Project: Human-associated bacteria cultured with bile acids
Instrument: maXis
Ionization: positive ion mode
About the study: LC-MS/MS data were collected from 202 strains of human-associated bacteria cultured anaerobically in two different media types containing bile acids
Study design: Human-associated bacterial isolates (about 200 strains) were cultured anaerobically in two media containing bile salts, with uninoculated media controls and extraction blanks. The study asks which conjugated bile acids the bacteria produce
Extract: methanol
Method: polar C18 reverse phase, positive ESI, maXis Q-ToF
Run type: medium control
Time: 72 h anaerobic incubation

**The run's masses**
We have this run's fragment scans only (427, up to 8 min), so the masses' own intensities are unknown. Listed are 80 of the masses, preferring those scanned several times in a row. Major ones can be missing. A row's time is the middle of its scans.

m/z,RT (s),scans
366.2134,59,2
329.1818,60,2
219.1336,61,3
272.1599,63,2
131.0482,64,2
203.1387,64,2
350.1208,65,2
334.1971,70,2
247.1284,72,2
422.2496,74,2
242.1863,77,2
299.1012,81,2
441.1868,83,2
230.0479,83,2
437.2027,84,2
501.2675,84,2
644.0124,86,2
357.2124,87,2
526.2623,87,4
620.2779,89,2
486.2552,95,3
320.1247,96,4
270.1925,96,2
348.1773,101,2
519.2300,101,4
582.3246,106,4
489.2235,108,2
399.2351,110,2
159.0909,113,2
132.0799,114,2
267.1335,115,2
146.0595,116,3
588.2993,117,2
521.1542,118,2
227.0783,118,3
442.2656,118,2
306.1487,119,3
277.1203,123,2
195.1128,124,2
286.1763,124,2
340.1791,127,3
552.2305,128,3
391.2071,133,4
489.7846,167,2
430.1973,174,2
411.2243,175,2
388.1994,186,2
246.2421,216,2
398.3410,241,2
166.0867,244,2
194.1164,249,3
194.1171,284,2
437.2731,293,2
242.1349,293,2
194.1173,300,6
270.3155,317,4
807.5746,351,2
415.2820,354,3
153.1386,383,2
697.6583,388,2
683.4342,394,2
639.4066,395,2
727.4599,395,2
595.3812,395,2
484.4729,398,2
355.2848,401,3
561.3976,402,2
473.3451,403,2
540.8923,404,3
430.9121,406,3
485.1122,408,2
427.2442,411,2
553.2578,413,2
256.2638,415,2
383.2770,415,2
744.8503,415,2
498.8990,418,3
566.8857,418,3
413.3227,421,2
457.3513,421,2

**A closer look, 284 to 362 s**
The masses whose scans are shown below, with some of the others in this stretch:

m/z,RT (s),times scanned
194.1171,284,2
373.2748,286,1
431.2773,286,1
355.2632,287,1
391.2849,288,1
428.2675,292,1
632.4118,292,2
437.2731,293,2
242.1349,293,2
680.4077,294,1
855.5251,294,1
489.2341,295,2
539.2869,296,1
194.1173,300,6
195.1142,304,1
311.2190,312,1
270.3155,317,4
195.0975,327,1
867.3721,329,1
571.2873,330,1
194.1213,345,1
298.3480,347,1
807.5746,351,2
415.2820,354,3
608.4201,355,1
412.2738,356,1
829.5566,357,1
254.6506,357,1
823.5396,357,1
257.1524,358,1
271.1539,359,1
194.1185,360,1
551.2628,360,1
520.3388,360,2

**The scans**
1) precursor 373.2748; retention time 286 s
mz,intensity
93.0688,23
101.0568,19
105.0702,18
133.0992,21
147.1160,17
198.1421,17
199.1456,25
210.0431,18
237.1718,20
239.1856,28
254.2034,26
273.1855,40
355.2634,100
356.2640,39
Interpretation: Composition C24H37O3+; not identified further. Much of the strong signal is not assigned to this ion.

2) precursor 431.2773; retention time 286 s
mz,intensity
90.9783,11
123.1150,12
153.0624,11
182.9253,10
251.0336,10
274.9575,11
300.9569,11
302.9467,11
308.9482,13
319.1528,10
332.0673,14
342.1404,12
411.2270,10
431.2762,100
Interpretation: Ion formula probably C24H40NaO5+. This scan alone may not settle the call.

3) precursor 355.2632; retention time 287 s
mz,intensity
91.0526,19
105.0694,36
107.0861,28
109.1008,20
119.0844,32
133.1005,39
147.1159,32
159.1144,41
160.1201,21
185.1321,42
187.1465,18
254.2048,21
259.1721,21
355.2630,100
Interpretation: Composition C24H35O2+; not identified further.

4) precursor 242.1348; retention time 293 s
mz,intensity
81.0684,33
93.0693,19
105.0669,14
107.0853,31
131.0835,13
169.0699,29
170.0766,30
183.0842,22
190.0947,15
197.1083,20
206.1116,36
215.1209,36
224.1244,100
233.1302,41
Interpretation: Neutral losses: H2O to 224.1244.

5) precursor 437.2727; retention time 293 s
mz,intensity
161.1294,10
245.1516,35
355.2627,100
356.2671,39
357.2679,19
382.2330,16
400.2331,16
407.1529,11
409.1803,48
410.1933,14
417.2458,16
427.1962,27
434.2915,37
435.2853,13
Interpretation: Ion formula probably C25H41O4S+. This scan alone may not settle the call. Much of the strong signal is not assigned to this ion.

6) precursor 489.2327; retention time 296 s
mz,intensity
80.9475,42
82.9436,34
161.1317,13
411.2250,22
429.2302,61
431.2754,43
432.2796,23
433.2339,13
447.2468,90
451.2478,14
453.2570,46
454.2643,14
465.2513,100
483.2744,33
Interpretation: Neutral losses: HCl to 453.2570. By mass alone: 161.1317 C12H17+.

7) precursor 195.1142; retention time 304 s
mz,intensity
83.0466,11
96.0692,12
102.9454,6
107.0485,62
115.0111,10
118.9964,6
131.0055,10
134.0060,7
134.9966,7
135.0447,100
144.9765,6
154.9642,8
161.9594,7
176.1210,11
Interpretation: Ion formula probably C10H15N2O2+. This scan alone may not settle the call. (p = 0.87).
Peak formulas, by exact mass:
m/z 107.0485 C7H7O+
m/z 135.0447 C8H7O2+
Candidates for C10H14N2O2 [M+H]+, with the chance of each:
4-[(2-aminoethylamino)methyl]benzoic acid, NCCNCc1ccc(C(=O)O)cc1: 0.08
2-aminoethyl 4-(aminomethyl)benzoate, NCCOC(=O)c1ccc(CN)cc1: 0.04
none of these: 0.88

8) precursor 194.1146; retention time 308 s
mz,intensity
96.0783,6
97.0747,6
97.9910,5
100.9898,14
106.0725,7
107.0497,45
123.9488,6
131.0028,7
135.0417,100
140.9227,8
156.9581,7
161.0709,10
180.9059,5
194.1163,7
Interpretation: Neutral losses: C3H9N to 135.0417.

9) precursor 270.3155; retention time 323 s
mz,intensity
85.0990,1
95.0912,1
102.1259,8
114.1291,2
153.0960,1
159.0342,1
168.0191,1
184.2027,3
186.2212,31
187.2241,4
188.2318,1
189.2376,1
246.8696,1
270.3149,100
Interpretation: Composition C18H40N+; not identified further. This scan alone may not settle the call. (p = 0.97).
Peak formulas, by exact mass:
m/z 186.2212 C12H28N+
m/z 270.3149 precursor

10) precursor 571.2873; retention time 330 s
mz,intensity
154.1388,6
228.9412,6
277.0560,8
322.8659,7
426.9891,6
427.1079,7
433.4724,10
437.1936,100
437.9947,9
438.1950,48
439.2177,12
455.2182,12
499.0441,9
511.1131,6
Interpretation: Ion formula probably C32H43O9+. This scan alone may not settle the call. (p = 0.74).
Peak formulas, by exact mass:
m/z 277.0560 C10H13O9+
m/z 437.1936 C26H29O6+

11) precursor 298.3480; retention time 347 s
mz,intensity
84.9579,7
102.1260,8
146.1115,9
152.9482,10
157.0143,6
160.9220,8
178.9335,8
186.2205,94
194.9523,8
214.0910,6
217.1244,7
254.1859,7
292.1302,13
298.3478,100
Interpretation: Composition C20H44N+; not identified further. This scan alone may not settle the call. (p = 0.96).
Peak formulas, by exact mass:
m/z 186.2205 C12H28N+
m/z 298.3478 precursor

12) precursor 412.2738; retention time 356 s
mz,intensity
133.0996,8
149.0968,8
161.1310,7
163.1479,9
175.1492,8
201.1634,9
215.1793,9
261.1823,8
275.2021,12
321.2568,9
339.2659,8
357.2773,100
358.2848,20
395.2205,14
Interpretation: By mass alone: 163.1479 C12H19+, 149.0968 C10H13O+.

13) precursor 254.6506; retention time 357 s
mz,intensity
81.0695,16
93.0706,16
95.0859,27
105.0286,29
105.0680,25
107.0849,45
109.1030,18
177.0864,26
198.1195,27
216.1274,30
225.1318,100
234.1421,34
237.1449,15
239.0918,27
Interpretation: Unknown.

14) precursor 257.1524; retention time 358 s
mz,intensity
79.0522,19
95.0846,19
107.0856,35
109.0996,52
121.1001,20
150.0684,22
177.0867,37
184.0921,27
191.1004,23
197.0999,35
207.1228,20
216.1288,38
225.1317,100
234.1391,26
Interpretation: By mass alone: 107.0856 C8H11+, 95.0846 C7H11+.

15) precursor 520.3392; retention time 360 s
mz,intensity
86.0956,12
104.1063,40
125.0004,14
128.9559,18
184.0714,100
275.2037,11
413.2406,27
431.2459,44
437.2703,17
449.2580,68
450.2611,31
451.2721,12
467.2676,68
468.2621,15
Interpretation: Composition C26H51NO7P+; not identified further.

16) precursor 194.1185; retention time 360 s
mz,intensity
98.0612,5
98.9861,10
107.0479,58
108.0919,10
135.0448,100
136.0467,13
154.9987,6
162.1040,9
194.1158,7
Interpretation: Composition C11H16NO2+; not identified further. This scan alone may not settle the call. (p = 0.93).
Peak formulas, by exact mass:
m/z 135.0448 C8H7O2+
m/z 194.1158 precursor
Candidates, with the chance of each:
(4-carboxyphenyl)methyl-trimethylazanium, C[N+](C)(C)Cc1ccc(C(=O)O)cc1 as [M]+: 0.11
2-phenyl-2-(trimethylazaniumyl)acetate, C[N+](C)(C)C(C(=O)[O-])c1ccccc1 as [M+H]+: 0.03
C[N+](C)(C)CC(=O)c1ccc(O)cc1 as [M]+ (in silico): 0.03
none of these: 0.83

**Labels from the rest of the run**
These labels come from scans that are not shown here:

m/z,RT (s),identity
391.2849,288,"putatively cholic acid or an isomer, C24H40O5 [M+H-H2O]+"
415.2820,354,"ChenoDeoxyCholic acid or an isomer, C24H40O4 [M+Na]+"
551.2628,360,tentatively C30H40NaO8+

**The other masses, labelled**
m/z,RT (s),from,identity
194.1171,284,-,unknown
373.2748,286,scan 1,probably C24H37O3+ (the spectrum may be mixed)
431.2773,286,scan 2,tentatively C24H40NaO5+
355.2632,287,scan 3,probably C24H35O2+
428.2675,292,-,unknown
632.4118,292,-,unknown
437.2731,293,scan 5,tentatively C25H41O4S+ (the spectrum may be mixed)
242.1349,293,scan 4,unknown
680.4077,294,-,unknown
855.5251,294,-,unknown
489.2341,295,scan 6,unknown
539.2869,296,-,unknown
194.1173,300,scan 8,unknown
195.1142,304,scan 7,tentatively C10H15N2O2+
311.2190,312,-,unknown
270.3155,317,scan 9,probably C18H40N+
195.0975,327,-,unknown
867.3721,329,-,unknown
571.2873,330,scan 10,tentatively C32H43O9+
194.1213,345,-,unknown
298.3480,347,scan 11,probably C20H44N+
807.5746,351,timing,probably [2M+Na]+ of the molecule that gives 415.2820 (ChenoDeoxyCholic acid or an isomer)
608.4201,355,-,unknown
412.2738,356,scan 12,unknown
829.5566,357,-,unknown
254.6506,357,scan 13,unknown
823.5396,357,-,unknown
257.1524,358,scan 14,unknown
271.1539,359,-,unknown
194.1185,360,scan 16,probably C11H16NO2+
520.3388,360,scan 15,probably C26H51NO7P+

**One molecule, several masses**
- At 354 s, 2 masses probably come from one molecule, ChenoDeoxyCholic acid or an isomer (C24H40O4): 415.2820 [M+Na]+ and 807.5746 [2M+Na]+.